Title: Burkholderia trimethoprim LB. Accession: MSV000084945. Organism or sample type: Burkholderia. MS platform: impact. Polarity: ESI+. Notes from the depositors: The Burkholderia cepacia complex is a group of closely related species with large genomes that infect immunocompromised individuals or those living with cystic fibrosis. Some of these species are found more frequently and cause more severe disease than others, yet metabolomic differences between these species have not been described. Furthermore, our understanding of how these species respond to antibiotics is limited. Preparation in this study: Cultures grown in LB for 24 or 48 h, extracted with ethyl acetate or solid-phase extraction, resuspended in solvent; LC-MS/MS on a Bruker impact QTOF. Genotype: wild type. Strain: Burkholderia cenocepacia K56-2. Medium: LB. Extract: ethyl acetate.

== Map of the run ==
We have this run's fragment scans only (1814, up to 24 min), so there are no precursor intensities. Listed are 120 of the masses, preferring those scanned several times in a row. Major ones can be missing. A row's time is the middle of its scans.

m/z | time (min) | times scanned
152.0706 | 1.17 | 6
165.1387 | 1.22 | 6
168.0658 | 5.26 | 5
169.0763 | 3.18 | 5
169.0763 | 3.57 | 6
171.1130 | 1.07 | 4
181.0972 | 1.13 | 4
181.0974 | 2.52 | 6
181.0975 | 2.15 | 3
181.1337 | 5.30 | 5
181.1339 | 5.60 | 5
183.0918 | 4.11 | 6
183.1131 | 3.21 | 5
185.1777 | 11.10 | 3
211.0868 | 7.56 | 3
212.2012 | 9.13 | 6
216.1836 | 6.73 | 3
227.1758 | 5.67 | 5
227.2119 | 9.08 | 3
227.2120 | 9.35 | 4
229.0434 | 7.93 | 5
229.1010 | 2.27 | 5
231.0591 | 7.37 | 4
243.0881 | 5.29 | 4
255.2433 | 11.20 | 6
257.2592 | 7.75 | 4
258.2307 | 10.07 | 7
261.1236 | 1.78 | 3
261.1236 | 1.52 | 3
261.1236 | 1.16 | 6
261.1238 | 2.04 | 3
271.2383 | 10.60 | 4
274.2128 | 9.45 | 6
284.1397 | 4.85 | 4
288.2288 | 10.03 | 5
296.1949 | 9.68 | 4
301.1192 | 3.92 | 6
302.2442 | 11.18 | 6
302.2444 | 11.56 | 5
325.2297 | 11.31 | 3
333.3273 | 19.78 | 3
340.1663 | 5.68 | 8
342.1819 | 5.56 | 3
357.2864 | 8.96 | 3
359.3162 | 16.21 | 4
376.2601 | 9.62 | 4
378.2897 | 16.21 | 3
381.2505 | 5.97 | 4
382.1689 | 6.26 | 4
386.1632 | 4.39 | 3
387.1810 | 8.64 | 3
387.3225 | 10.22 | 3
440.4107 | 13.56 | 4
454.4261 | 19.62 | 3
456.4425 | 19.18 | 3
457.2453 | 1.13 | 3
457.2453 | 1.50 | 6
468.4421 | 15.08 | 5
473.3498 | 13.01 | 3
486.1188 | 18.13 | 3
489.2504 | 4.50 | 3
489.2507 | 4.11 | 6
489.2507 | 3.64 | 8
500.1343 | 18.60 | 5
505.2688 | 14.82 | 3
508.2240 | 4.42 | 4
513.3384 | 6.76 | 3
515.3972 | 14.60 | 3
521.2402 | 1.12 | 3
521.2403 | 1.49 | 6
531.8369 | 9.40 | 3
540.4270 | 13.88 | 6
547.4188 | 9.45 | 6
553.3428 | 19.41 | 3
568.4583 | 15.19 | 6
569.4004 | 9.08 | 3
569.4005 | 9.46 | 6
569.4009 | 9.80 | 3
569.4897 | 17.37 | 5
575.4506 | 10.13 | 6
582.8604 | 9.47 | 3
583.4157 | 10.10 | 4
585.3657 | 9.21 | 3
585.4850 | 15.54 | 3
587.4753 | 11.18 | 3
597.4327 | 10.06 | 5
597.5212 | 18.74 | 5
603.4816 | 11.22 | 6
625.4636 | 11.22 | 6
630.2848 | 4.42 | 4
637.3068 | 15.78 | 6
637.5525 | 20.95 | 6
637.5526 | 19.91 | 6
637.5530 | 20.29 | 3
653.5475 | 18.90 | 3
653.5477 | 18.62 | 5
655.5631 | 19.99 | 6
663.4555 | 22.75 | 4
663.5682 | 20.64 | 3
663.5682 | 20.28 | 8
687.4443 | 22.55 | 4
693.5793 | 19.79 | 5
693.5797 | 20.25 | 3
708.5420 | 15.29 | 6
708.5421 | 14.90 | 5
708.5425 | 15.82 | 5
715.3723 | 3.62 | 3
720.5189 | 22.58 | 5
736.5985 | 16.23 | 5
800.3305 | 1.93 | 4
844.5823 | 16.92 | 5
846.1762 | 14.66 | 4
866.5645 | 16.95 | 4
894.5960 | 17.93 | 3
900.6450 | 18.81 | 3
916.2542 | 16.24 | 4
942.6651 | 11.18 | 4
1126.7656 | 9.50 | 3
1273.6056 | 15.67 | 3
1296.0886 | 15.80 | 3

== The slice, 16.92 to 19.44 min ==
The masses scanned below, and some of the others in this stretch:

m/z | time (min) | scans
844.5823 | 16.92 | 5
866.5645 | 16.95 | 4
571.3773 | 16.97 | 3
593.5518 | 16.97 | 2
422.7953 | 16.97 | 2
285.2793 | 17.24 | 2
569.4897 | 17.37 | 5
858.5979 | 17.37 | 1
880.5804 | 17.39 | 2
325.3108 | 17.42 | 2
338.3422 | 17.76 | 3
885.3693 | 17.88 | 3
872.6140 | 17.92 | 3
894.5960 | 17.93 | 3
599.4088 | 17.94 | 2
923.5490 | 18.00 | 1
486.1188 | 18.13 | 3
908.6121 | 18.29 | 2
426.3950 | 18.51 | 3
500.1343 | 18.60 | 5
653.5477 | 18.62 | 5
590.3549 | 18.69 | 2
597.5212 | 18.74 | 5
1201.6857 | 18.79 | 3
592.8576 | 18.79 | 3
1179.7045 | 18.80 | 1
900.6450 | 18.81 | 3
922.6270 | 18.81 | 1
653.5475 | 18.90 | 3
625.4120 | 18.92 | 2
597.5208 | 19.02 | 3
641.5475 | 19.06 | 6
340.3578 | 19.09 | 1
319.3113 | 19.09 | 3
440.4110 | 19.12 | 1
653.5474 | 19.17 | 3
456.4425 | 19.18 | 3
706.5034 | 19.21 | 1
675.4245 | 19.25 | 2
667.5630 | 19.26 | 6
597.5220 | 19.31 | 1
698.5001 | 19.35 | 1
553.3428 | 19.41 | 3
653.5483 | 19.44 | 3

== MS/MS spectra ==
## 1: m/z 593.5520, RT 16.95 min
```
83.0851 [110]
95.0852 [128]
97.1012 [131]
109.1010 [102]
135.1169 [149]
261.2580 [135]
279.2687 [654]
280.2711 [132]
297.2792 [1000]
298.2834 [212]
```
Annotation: The ion is C38H73O4+.
Peaks: 83.0851 C6H11+ | 95.0852 C7H11+ | 97.1012 C7H13+ | 109.1010 C8H13+ | 135.1169 C10H15+ | 261.2580 C19H33+ | 279.2687 C19H35O+ | 297.2792 C19H37O2+

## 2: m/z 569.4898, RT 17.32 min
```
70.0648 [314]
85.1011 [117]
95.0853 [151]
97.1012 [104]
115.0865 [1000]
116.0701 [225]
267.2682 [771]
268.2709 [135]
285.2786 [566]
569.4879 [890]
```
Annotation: C33H65N2O5+; most likely C33H64N2O5 as [M+H]+. No structure assigned. Likely class: Carboxylic acids and derivatives.
Chance of each structure for C33H64N2O5 [M+H]+: 5-amino-2-(8-dodecanoyloxyhexadecanoylamino)pentanoic acid, CCCCCCCCCCCC(=O)OC(CCCCCCCC)CCCCCCC(=O)NC(CCCN)C(=O)O (0.20) | CCCCCCCCCCCCCC(CC(=O)NC(CCCN)C(=O)O)OC(=O)CCCCCCCCCCC (in silico) (0.06) | CCCCCCCCCCCC(=O)OC(CCCCCCC)CCCCCCCC(=O)NC(CCCN)C(=O)O (in silico) (0.03) | not listed (0.71)
Peaks: 70.0648 C4H8N+ | 85.1011 C6H13+ | 95.0853 C7H11+ | 97.1012 C7H13+ | 115.0865 C5H11N2O+ | 116.0701 C5H10NO2+ | 267.2682 C18H35O+ | 285.2786 C18H37O2+ | 569.4879 precursor

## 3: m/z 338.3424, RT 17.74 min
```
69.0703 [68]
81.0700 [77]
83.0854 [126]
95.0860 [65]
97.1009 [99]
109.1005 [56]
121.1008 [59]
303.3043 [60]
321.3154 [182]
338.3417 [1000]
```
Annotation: FA 22:1 amide, C22H43NO, [M+H]+ (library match). Double-bond position and branching are not determined. (fatty acid amide).
Peaks: 69.0703 C5H9+ | 81.0700 C6H9+ | 83.0854 C6H11+ | 95.0860 C7H11+ | 97.1009 C7H13+ | 109.1005 C8H13+ | 121.1008 C9H13+ | 303.3043 C22H39+ (H2O + NH3 lost) | 321.3154 C22H41O+ (NH3 lost) | 338.3417 precursor

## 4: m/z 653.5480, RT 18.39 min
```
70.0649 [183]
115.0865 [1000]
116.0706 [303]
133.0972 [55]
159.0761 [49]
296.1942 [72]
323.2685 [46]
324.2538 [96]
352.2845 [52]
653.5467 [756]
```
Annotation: C38H73N2O6+; most likely C38H72N2O6 as [M+H]+. No structure assigned. Likely class: Carboxylic acids and derivatives.
Chance of each structure for C38H72N2O6 [M+H]+: CCCCCCCCCCCC(CC(=O)NC(CCCN)C(=O)O)OC(=O)CC(O)CCCCCCCC1CC1CCCCCC (in silico) (0.10) | CCCCCCCCCCCC(CC(=O)NC(CCCN)C(=O)O)OC(=O)C(O)CCCCCCCCC1CC1CCCCCC (in silico) (0.05) | not listed (0.85)
Peaks: 70.0649 C4H8N+ | 115.0865 C5H11N2O+ | 116.0706 C5H10NO2+ | 133.0972 C5H13N2O2+ | 159.0761 C6H11N2O3+ | 323.2685 C19H35N2O2+ | 324.2538 C19H34NO3+ | 352.2845 C21H38NO3+ | 653.5467 precursor

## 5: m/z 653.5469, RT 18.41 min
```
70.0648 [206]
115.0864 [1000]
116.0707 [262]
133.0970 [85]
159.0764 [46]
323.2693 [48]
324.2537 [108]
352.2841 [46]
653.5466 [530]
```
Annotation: C38H73N2O6+; most likely C38H72N2O6 as [M+H]+. No structure assigned. Likely class: Carboxylic acids and derivatives.
Chance of each structure for C38H72N2O6 [M+H]+: CCCCCCCCCCCC(CC(=O)NC(CCCN)C(=O)O)OC(=O)CC(O)CCCCCCCC1CC1CCCCCC (in silico) (0.10) | CCCCCCCCCCCC(CC(=O)NC(CCCN)C(=O)O)OC(=O)C(O)CCCCCCCCC1CC1CCCCCC (in silico) (0.05) | not listed (0.85)
Peaks: 70.0648 C4H8N+ | 115.0864 C5H11N2O+ | 116.0707 C5H10NO2+ | 133.0970 C5H13N2O2+ | 159.0764 C6H11N2O3+ | 323.2693 C19H35N2O2+ | 324.2537 C19H34NO3+ | 352.2841 C21H38NO3+ | 653.5466 precursor

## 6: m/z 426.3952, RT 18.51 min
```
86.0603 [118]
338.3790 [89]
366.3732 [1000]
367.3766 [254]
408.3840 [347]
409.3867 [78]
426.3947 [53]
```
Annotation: C26H52NO3+; most likely C26H51NO3 as [M+H]+. No structure assigned.
Chance of each structure for C26H51NO3 [M+H]+: CCCCCCCCCCCCCCCCCCCCCC(=O)C(CO)NC(C)=O (in silico) (0.12) | not listed (0.88)
Peaks: 86.0603 C4H8NO+ | 366.3732 C24H48NO+ (C2H4O2 lost) | 408.3840 C26H50NO2+ (H2O lost) | 426.3947 precursor

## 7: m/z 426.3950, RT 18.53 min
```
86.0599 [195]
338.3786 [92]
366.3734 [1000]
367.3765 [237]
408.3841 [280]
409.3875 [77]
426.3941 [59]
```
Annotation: C26H52NO3+; most likely C26H51NO3 as [M+H]+. No structure assigned.
Chance of each structure for C26H51NO3 [M+H]+: CCCCCCCCCCCCCCCCCCCCCC(=O)C(CO)NC(C)=O (in silico) (0.12) | not listed (0.88)
Peaks: 86.0599 C4H8NO+ | 338.3786 C23H48N+ (C3H4O3 lost) | 366.3734 C24H48NO+ (C2H4O2 lost) | 408.3841 C26H50NO2+ (H2O lost) | 426.3941 precursor

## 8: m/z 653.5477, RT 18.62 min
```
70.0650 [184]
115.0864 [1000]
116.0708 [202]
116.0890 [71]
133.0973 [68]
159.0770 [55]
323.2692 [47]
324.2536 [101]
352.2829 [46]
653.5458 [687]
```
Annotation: C38H73N2O6+; most likely C38H72N2O6 as [M+H]+. No structure assigned. Likely class: Carboxylic acids and derivatives.
Chance of each structure for C38H72N2O6 [M+H]+: CCCCCCCCCCCC(CC(=O)NC(CCCN)C(=O)O)OC(=O)CC(O)CCCCCCCC1CC1CCCCCC (in silico) (0.10) | CCCCCCCCCCCC(CC(=O)NC(CCCN)C(=O)O)OC(=O)C(O)CCCCCCCCC1CC1CCCCCC (in silico) (0.05) | not listed (0.85)
Peaks: 70.0650 C4H8N+ | 115.0864 C5H11N2O+ | 116.0708 C5H10NO2+ | 133.0973 C5H13N2O2+ | 159.0770 C6H11N2O3+ | 323.2692 C19H35N2O2+ | 324.2536 C19H34NO3+ | 352.2829 C21H38NO3+ | 653.5458 precursor

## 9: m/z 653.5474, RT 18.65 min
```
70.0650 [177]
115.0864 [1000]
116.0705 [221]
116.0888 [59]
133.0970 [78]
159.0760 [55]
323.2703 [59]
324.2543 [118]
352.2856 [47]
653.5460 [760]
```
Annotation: C38H73N2O6+; most likely C38H72N2O6 as [M+H]+. No structure assigned. Likely class: Carboxylic acids and derivatives.
Chance of each structure for C38H72N2O6 [M+H]+: CCCCCCCCCCCC(CC(=O)NC(CCCN)C(=O)O)OC(=O)CC(O)CCCCCCCC1CC1CCCCCC (in silico) (0.10) | CCCCCCCCCCCC(CC(=O)NC(CCCN)C(=O)O)OC(=O)C(O)CCCCCCCCC1CC1CCCCCC (in silico) (0.05) | not listed (0.85)
Peaks: 70.0650 C4H8N+ | 115.0864 C5H11N2O+ | 116.0705 C5H10NO2+ | 133.0970 C5H13N2O2+ | 159.0760 C6H11N2O3+ | 653.5460 precursor

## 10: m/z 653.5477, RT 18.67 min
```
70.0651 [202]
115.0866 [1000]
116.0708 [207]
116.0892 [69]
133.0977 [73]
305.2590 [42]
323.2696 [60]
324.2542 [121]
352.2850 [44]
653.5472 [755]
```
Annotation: C38H73N2O6+; most likely C38H72N2O6 as [M+H]+. No structure assigned. Likely class: Carboxylic acids and derivatives.
Chance of each structure for C38H72N2O6 [M+H]+: CCCCCCCCCCCC(CC(=O)NC(CCCN)C(=O)O)OC(=O)CC(O)CCCCCCCC1CC1CCCCCC (in silico) (0.10) | CCCCCCCCCCCC(CC(=O)NC(CCCN)C(=O)O)OC(=O)C(O)CCCCCCCCC1CC1CCCCCC (in silico) (0.05) | not listed (0.85)
Peaks: 70.0651 C4H8N+ | 115.0866 C5H11N2O+ | 116.0708 C5H10NO2+ | 133.0977 C5H13N2O2+ | 305.2590 C19H33N2O+ | 323.2696 C19H35N2O2+ | 352.2850 C21H38NO3+ | 653.5472 precursor

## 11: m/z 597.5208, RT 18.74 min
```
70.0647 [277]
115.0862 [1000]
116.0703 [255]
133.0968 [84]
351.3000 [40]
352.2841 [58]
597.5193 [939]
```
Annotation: The ion is C35H69N2O5+. Likely class: Carboxylic acids and derivatives.
Peaks: 70.0647 C4H8N+ | 115.0862 C5H11N2O+ | 116.0703 C5H10NO2+ | 133.0968 C5H13N2O2+ | 351.3000 C21H39N2O2+ | 352.2841 C21H38NO3+ | 597.5193 precursor

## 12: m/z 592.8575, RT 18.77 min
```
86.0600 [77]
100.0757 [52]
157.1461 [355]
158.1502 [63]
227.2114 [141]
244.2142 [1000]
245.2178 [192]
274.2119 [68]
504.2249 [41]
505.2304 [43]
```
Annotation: Fragments with one fitting formula: 100.0757 C5H10NO+, 86.0600 C4H8NO+. Formula: undetermined. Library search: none.

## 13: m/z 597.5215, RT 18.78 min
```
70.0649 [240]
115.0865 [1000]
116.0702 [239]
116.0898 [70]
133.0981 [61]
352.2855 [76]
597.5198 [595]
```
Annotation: Tentatively 5-amino-2-(9-undecanoyloxynonadecanoylamino)pentanoic acid, CCCCCCCCCCC(=O)OC(CCCCCCCCCC)CCCCCCCC(=O)NC(CCCN)C(=O)O or a related isomer (C35H68N2O5, [M+H]+). Likely class: Carboxylic acids and derivatives.
Peaks: 70.0649 C4H8N+ | 115.0865 C5H11N2O+ | 116.0702 C5H10NO2+ | 597.5198 precursor

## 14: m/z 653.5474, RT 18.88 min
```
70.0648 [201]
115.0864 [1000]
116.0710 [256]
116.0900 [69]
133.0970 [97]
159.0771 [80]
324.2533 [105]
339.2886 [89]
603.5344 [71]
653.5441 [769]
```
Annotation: C38H73N2O6+; most likely C38H72N2O6 as [M+H]+. No structure assigned. Likely class: Carboxylic acids and derivatives.
Chance of each structure for C38H72N2O6 [M+H]+: CCCCCCCCCCCC(CC(=O)NC(CCCN)C(=O)O)OC(=O)CC(O)CCCCCCCC1CC1CCCCCC (in silico) (0.10) | CCCCCCCCCCCC(CC(=O)NC(CCCN)C(=O)O)OC(=O)C(O)CCCCCCCCC1CC1CCCCCC (in silico) (0.05) | not listed (0.85)
Peaks: 70.0648 C4H8N+ | 115.0864 C5H11N2O+ | 116.0710 C5H10NO2+ | 133.0970 C5H13N2O2+ | 159.0771 C6H11N2O3+ | 324.2533 C19H34NO3+ | 339.2886 C21H39O3+ | 653.5441 precursor

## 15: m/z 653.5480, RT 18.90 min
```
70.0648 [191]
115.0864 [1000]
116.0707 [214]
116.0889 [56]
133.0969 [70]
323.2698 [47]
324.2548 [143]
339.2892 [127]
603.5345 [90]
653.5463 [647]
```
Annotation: C38H73N2O6+; most likely C38H72N2O6 as [M+H]+. No structure assigned. Likely class: Carboxylic acids and derivatives.
Chance of each structure for C38H72N2O6 [M+H]+: CCCCCCCCCCCC(CC(=O)NC(CCCN)C(=O)O)OC(=O)CC(O)CCCCCCCC1CC1CCCCCC (in silico) (0.10) | CCCCCCCCCCCC(CC(=O)NC(CCCN)C(=O)O)OC(=O)C(O)CCCCCCCCC1CC1CCCCCC (in silico) (0.05) | not listed (0.85)
Peaks: 70.0648 C4H8N+ | 115.0864 C5H11N2O+ | 116.0707 C5H10NO2+ | 133.0969 C5H13N2O2+ | 323.2698 C19H35N2O2+ | 324.2548 C22H32N2+• | 339.2892 C21H39O3+ | 653.5463 precursor

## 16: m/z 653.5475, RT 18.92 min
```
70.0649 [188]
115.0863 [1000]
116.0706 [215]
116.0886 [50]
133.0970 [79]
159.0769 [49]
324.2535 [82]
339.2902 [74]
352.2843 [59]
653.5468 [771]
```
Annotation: C38H73N2O6+; most likely C38H72N2O6 as [M+H]+. No structure assigned. Likely class: Carboxylic acids and derivatives.
Chance of each structure for C38H72N2O6 [M+H]+: CCCCCCCCCCCC(CC(=O)NC(CCCN)C(=O)O)OC(=O)CC(O)CCCCCCCC1CC1CCCCCC (in silico) (0.10) | CCCCCCCCCCCC(CC(=O)NC(CCCN)C(=O)O)OC(=O)C(O)CCCCCCCCC1CC1CCCCCC (in silico) (0.05) | not listed (0.85)
Peaks: 70.0649 C4H8N+ | 115.0863 C5H11N2O+ | 116.0706 C5H10NO2+ | 133.0970 C5H13N2O2+ | 159.0769 C6H11N2O3+ | 324.2535 C19H34NO3+ | 352.2843 C21H38NO3+ | 653.5468 precursor

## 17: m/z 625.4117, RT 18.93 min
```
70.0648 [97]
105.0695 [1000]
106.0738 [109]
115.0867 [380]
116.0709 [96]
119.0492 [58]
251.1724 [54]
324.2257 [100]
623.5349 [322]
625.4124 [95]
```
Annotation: Fragments with one fitting formula: 116.0709 C5H10NO2+, 115.0867 C5H11N2O+, 105.0695 C8H9+, 70.0648 C4H8N+. Formula: undetermined. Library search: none.

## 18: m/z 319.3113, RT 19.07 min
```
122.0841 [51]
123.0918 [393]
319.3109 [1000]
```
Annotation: Tentatively N,N-dimethyl-1-tetradecylpyridin-1-ium-4-amine, CCCCCCCCCCCCCC[n+]1ccc(N(C)C)cc1 or a related isomer (C21H39N2, [M]+). This scan alone may not settle the call.
Peaks: 122.0841 C7H10N2+• | 123.0918 C7H11N2+ (C14H28 lost) | 319.3109 precursor

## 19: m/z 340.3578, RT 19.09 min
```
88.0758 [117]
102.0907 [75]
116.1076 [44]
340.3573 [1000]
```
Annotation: Tentatively Docosanamide, CCCCCCCCCCCCCCCCCCCCCC(N)=O or a related isomer (C22H45NO, [M+H]+). Likely class: Fatty Acyls.
Peaks: 88.0758 C4H10NO+ | 102.0907 C5H12NO+ | 116.1076 C6H14NO+ | 340.3573 precursor

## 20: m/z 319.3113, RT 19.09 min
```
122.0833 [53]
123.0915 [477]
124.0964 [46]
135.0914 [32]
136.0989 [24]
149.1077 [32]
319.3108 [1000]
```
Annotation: [M]+ of C21H39N2; probably N,N-dimethyl-1-tetradecylpyridin-1-ium-4-amine, CCCCCCCCCCCCCC[n+]1ccc(N(C)C)cc1 or a near isomer.
Peaks: 122.0833 C7H10N2+• | 123.0915 C7H11N2+ (C14H28 lost) | 135.0914 C8H11N2+ (C13H28 lost) | 149.1077 C9H13N2+ (C12H26 lost) | 319.3108 precursor

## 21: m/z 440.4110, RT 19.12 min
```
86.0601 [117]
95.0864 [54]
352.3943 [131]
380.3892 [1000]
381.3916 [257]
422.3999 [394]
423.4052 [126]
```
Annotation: The ion is C27H54NO3+.
Peaks: 86.0601 C4H8NO+ | 352.3943 C24H50N+ (C3H4O3 lost) | 380.3892 C25H50NO+ (C2H4O2 lost) | 422.3999 C27H52NO2+ (H2O lost)

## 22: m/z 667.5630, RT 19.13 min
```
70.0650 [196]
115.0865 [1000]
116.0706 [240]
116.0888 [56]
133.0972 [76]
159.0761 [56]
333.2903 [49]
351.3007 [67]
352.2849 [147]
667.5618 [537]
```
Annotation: C39H75N2O6+; most likely C39H74N2O6 as [M+H]+. No structure assigned. Likely class: Carboxylic acids and derivatives.
Chance of each structure for C39H74N2O6 [M+H]+: CCCCCCC=CCCCCCCCC(O)CC(=O)OC(CCCCCCCCCCCCC)CC(=O)NC(CCCN)C(=O)O (in silico) (0.11) | not listed (0.89)
Peaks: 70.0650 C4H8N+ | 115.0865 C5H11N2O+ | 116.0706 C5H10NO2+ | 133.0972 C5H13N2O2+ | 159.0761 C6H11N2O3+ | 333.2903 C21H37N2O+ | 351.3007 C21H39N2O2+ | 352.2849 C21H38NO3+ | 667.5618 precursor

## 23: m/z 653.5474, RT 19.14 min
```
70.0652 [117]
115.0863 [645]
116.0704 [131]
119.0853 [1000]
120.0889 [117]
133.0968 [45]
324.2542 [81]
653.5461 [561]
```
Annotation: C38H73N2O6+; most likely C38H72N2O6 as [M+H]+. No structure assigned. Likely class: Carboxylic acids and derivatives. This scan alone may not settle the call.
Chance of each structure for C38H72N2O6 [M+H]+: CCCCCCCCCCCC(CC(=O)NC(CCCN)C(=O)O)OC(=O)CC(O)CCCCCCCC1CC1CCCCCC (in silico) (0.08) | CCCCCCCCCCCC(CC(=O)NC(CCCN)C(=O)O)OC(=O)C(O)CCCCCCCCC1CC1CCCCCC (in silico) (0.04) | not listed (0.88)
Peaks: 70.0652 C4H8N+ | 115.0863 C5H11N2O+ | 116.0704 C5H10NO2+ | 119.0853 C9H11+ | 133.0968 C5H13N2O2+ | 653.5461 precursor

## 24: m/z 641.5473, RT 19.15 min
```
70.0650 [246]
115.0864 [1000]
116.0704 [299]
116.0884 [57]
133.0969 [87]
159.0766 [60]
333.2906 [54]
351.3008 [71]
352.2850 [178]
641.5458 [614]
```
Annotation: C37H73N2O6+; most likely C37H72N2O6 as [M+H]+. No structure assigned. Likely class: Carboxylic acids and derivatives.
Peaks: 70.0650 C4H8N+ | 115.0864 C5H11N2O+ | 116.0704 C5H10NO2+ | 133.0969 C5H13N2O2+ | 159.0766 C6H11N2O3+ | 351.3008 C21H39N2O2+ | 352.2850 C21H38NO3+ | 641.5458 precursor

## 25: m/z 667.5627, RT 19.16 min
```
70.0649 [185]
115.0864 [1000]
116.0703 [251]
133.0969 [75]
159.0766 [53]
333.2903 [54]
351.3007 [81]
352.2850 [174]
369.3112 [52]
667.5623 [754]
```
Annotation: C39H75N2O6+; most likely C39H74N2O6 as [M+H]+. No structure assigned. Likely class: Carboxylic acids and derivatives.
Chance of each structure for C39H74N2O6 [M+H]+: CCCCCCC=CCCCCCCCC(O)CC(=O)OC(CCCCCCCCCCCCC)CC(=O)NC(CCCN)C(=O)O (in silico) (0.11) | not listed (0.89)
Peaks: 70.0649 C4H8N+ | 115.0864 C5H11N2O+ | 116.0703 C5H10NO2+ | 133.0969 C5H13N2O2+ | 159.0766 C6H11N2O3+ | 333.2903 C21H37N2O+ | 351.3007 C21H39N2O2+ | 352.2850 C21H38NO3+ | 369.3112 C21H41N2O3+ | 667.5623 precursor

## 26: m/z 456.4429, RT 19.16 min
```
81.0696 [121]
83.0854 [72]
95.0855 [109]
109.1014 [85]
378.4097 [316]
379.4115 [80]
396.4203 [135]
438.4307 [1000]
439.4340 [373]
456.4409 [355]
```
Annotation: Likely the lipid Cer 28:0;O2 (C28H57NO3, [M+H]+).
Peaks: 81.0696 C6H9+ | 83.0854 C6H11+ | 95.0855 C7H11+ | 109.1014 C8H13+ | 378.4097 C26H52N+ (C2H6O3 lost) | 396.4203 C26H54NO+ (C2H4O2 lost) | 438.4307 C28H56NO2+ (H2O lost) | 456.4409 precursor

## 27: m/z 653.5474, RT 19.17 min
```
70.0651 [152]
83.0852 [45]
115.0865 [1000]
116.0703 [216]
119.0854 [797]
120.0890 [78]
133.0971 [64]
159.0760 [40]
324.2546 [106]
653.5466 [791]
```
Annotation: The ion is C38H73N2O6+. Likely class: Carboxylic acids and derivatives. This scan alone may not settle the call.
Peaks: 70.0651 C4H8N+ | 83.0852 C6H11+ | 115.0865 C5H11N2O+ | 116.0703 C5H10NO2+ | 119.0854 C9H11+ | 133.0971 C5H13N2O2+ | 159.0760 C6H11N2O3+ | 324.2546 C22H32N2+• | 653.5466 precursor

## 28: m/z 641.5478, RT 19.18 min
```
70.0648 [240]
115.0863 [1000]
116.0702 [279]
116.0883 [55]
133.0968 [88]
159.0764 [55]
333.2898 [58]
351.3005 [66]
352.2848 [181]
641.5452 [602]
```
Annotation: C37H73N2O6+; most likely C37H72N2O6 as [M+H]+. No structure assigned. Likely class: Carboxylic acids and derivatives.
Peaks: 70.0648 C4H8N+ | 115.0863 C5H11N2O+ | 116.0702 C5H10NO2+ | 133.0968 C5H13N2O2+ | 159.0764 C6H11N2O3+ | 333.2898 C21H37N2O+ | 351.3005 C21H39N2O2+ | 352.2848 C21H38NO3+ | 641.5452 precursor

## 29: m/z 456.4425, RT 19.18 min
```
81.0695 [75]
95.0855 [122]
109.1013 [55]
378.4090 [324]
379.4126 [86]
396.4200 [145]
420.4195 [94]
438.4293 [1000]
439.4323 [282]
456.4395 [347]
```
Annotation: Likely the lipid Cer 28:0;O2 (C28H57NO3, [M+H]+).
Peaks: 81.0695 C6H9+ | 95.0855 C7H11+ | 109.1013 C8H13+ | 378.4090 C26H52N+ (C2H6O3 lost) | 396.4200 C26H54NO+ (C2H4O2 lost) | 420.4195 C28H54NO+ (2 H2O lost) | 438.4293 C28H56NO2+ (H2O lost) | 456.4395 precursor

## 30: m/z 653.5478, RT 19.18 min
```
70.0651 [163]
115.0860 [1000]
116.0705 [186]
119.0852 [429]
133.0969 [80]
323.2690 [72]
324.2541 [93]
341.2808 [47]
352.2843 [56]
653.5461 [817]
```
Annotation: C38H73N2O6+; most likely C38H72N2O6 as [M+H]+. No structure assigned. Likely class: Carboxylic acids and derivatives. This scan alone may not settle the call.
Chance of each structure for C38H72N2O6 [M+H]+: CCCCCCCCCCCC(CC(=O)NC(CCCN)C(=O)O)OC(=O)CC(O)CCCCCCCC1CC1CCCCCC (in silico) (0.09) | CCCCCCCCCCCC(CC(=O)NC(CCCN)C(=O)O)OC(=O)C(O)CCCCCCCCC1CC1CCCCCC (in silico) (0.05) | not listed (0.86)
Peaks: 70.0651 C4H8N+ | 115.0860 C5H11N2O+ | 116.0705 C5H10NO2+ | 119.0852 C9H11+ | 133.0969 C5H13N2O2+ | 323.2690 C19H35N2O2+ | 352.2843 C21H38NO3+ | 653.5461 precursor

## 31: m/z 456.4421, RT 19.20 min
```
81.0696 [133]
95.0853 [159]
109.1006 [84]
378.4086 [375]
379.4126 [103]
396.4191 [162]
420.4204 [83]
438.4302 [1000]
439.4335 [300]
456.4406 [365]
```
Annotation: Likely the lipid Cer 28:0;O2 (C28H57NO3, [M+H]+).
Peaks: 81.0696 C6H9+ | 95.0853 C7H11+ | 109.1006 C8H13+ | 378.4086 C26H52N+ (C2H6O3 lost) | 396.4191 C26H54NO+ (C2H4O2 lost) | 420.4204 C28H54NO+ (2 H2O lost) | 438.4302 C28H56NO2+ (H2O lost) | 456.4406 precursor

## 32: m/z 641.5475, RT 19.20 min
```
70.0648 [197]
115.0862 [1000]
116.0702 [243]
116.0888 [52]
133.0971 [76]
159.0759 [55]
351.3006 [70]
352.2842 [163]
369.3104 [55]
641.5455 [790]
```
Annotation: C37H73N2O6+; most likely C37H72N2O6 as [M+H]+. No structure assigned. Likely class: Carboxylic acids and derivatives.
Peaks: 70.0648 C4H8N+ | 115.0862 C5H11N2O+ | 116.0702 C5H10NO2+ | 133.0971 C5H13N2O2+ | 159.0759 C6H11N2O3+ | 351.3006 C21H39N2O2+ | 352.2842 C21H38NO3+ | 369.3104 C21H41N2O3+ | 641.5455 precursor

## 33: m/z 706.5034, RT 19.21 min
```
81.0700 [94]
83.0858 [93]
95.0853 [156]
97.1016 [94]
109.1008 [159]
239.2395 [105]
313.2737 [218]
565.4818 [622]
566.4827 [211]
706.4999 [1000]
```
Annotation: Tentatively CCCCCCCCCCCCCCCC(=O)NCCOP(=O)(O)OCC(COC(=O)CCCCC)OC(=O)CCCCCCCCC or a related isomer (C37H72NO9P, [M+H]+). Likely class: Glycerophospholipids.
Peaks: 81.0700 C6H9+ | 83.0858 C6H11+ | 95.0853 C7H11+ | 97.1016 C7H13+ | 109.1008 C8H13+ | 313.2737 C19H37O3+ | 565.4818 C35H65O5+ (C2H8NO4P lost) | 706.4999 precursor

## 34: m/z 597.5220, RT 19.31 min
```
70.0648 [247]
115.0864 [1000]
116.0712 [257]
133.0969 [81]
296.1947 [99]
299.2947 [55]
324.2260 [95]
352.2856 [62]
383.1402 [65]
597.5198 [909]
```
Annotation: Tentatively 5-amino-2-(9-undecanoyloxynonadecanoylamino)pentanoic acid, CCCCCCCCCCC(=O)OC(CCCCCCCCCC)CCCCCCCC(=O)NC(CCCN)C(=O)O or a related isomer (C35H68N2O5, [M+H]+). Likely class: Carboxylic acids and derivatives.
Peaks: 70.0648 C4H8N+ | 115.0864 C5H11N2O+ | 116.0712 C5H10NO2+ | 133.0969 C5H13N2O2+ | 299.2947 C19H39O2+ | 597.5198 precursor

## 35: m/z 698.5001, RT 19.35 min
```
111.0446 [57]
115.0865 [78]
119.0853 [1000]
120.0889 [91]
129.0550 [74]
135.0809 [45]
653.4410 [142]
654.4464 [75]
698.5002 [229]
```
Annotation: Ion formula probably C42H68NO7+. This scan alone may not settle the call.
Chance of each structure for C42H64O7 [M+NH4]+: CCCCCCCCCCCCCCCCCC(=O)OCC(O)C1OC(c2ccc(C)c(C)c2)OC2COC(c3ccc(C)c(C)c3)OC21 (0.21) | not listed (0.79)
Peaks: 111.0446 C6H7O2+ | 119.0853 C9H11+ | 129.0550 C6H9O3+ | 135.0809 C9H11O+ | 653.4410 C40H61O7+ (C2H7N lost) | 698.5002 precursor

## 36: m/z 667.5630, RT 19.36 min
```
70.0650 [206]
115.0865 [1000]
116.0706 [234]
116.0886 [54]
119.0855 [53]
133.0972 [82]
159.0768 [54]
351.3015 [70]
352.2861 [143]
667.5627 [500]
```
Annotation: C39H75N2O6+; most likely C39H74N2O6 as [M+H]+. No structure assigned. Likely class: Carboxylic acids and derivatives.
Chance of each structure for C39H74N2O6 [M+H]+: CCCCCCC=CCCCCCCCC(O)CC(=O)OC(CCCCCCCCCCCCC)CC(=O)NC(CCCN)C(=O)O (in silico) (0.11) | not listed (0.89)
Peaks: 70.0650 C4H8N+ | 115.0865 C5H11N2O+ | 116.0706 C5H10NO2+ | 119.0855 C9H11+ | 133.0972 C5H13N2O2+ | 159.0768 C6H11N2O3+ | 352.2861 C24H36N2+• | 667.5627 precursor

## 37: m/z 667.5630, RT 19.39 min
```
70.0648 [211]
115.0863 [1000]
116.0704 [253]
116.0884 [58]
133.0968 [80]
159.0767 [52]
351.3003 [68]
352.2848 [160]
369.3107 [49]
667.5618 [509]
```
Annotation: C39H75N2O6+; most likely C39H74N2O6 as [M+H]+. No structure assigned. Likely class: Carboxylic acids and derivatives.
Chance of each structure for C39H74N2O6 [M+H]+: CCCCCCC=CCCCCCCCC(O)CC(=O)OC(CCCCCCCCCCCCC)CC(=O)NC(CCCN)C(=O)O (in silico) (0.11) | not listed (0.89)
Peaks: 70.0648 C4H8N+ | 115.0863 C5H11N2O+ | 116.0704 C5H10NO2+ | 133.0968 C5H13N2O2+ | 159.0767 C6H11N2O3+ | 351.3003 C21H39N2O2+ | 352.2848 C21H38NO3+ | 369.3107 C21H41N2O3+ | 667.5618 precursor

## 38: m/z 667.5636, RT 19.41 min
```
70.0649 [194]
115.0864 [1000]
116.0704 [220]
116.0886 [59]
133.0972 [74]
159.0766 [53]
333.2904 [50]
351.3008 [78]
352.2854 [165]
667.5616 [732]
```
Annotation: C39H75N2O6+; most likely C39H74N2O6 as [M+H]+. No structure assigned. Likely class: Carboxylic acids and derivatives.
Chance of each structure for C39H74N2O6 [M+H]+: CCCCCCC=CCCCCCCCC(O)CC(=O)OC(CCCCCCCCCCCCC)CC(=O)NC(CCCN)C(=O)O (in silico) (0.11) | not listed (0.89)
Peaks: 70.0649 C4H8N+ | 115.0864 C5H11N2O+ | 116.0704 C5H10NO2+ | 133.0972 C5H13N2O2+ | 159.0766 C6H11N2O3+ | 333.2904 C21H37N2O+ | 351.3008 C21H39N2O2+ | 667.5616 precursor

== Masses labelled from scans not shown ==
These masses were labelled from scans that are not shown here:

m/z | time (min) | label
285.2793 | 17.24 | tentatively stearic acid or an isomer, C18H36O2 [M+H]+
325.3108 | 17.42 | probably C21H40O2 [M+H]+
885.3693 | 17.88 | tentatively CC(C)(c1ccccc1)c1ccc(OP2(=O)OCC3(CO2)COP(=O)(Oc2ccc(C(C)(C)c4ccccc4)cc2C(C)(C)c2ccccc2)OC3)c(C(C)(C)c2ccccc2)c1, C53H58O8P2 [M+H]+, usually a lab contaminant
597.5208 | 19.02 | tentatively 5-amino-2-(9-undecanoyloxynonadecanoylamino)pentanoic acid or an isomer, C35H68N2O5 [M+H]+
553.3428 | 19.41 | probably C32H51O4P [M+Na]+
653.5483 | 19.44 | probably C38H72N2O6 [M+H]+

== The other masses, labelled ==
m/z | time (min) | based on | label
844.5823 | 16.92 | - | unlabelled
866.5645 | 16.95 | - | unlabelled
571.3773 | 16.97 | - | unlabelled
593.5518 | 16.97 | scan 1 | C38H73O4+
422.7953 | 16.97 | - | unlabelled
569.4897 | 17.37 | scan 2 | probably C33H64N2O5 [M+H]+
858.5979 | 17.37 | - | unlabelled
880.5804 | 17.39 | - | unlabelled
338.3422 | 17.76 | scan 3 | putatively FA 22:1 amide, C22H43NO [M+H]+, usually a lab contaminant
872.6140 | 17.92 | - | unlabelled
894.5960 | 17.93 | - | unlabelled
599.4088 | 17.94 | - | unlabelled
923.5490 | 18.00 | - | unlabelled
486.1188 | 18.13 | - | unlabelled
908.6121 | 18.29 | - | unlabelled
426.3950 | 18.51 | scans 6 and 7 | probably C26H51NO3 [M+H]+
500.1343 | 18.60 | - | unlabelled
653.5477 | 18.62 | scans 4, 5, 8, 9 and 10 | probably C38H72N2O6 [M+H]+
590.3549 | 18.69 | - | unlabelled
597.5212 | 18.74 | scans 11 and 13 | tentatively 5-amino-2-(9-undecanoyloxynonadecanoylamino)pentanoic acid or an isomer, C35H68N2O5 [M+H]+
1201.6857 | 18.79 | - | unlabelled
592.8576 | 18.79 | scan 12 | unlabelled
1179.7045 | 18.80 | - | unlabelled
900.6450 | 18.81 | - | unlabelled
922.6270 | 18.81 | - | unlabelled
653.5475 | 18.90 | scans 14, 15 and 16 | probably C38H72N2O6 [M+H]+
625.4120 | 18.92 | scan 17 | unlabelled
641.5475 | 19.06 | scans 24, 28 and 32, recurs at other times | probably C37H72N2O6 [M+H]+ (perhaps background, or a peak's tail)
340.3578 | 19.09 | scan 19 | tentatively Docosanamide or an isomer, C22H45NO [M+H]+, usually a lab contaminant
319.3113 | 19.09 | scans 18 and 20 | likely N,N-dimethyl-1-tetradecylpyridin-1-ium-4-amine or an isomer, C21H39N2 [M]+, usually a lab contaminant
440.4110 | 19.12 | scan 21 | C27H54NO3+
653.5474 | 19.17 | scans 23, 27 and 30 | probably C38H72N2O6 [M+H]+
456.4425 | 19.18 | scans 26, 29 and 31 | likely Cer 28:0;O2, C28H57NO3 [M+H]+
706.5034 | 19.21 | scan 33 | tentatively CCCCCCCCCCCCCCCC(=O)NCCOP(=O)(O)OCC(COC(=O)CCCCC)OC(=O)CCCCCCCCC or an isomer, C37H72NO9P [M+H]+
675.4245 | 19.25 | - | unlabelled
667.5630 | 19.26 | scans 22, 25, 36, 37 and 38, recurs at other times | probably C39H74N2O6 [M+H]+ (perhaps background, or a peak's tail)
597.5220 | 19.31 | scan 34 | tentatively 5-amino-2-(9-undecanoyloxynonadecanoylamino)pentanoic acid or an isomer, C35H68N2O5 [M+H]+
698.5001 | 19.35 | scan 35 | tentatively C42H68NO7+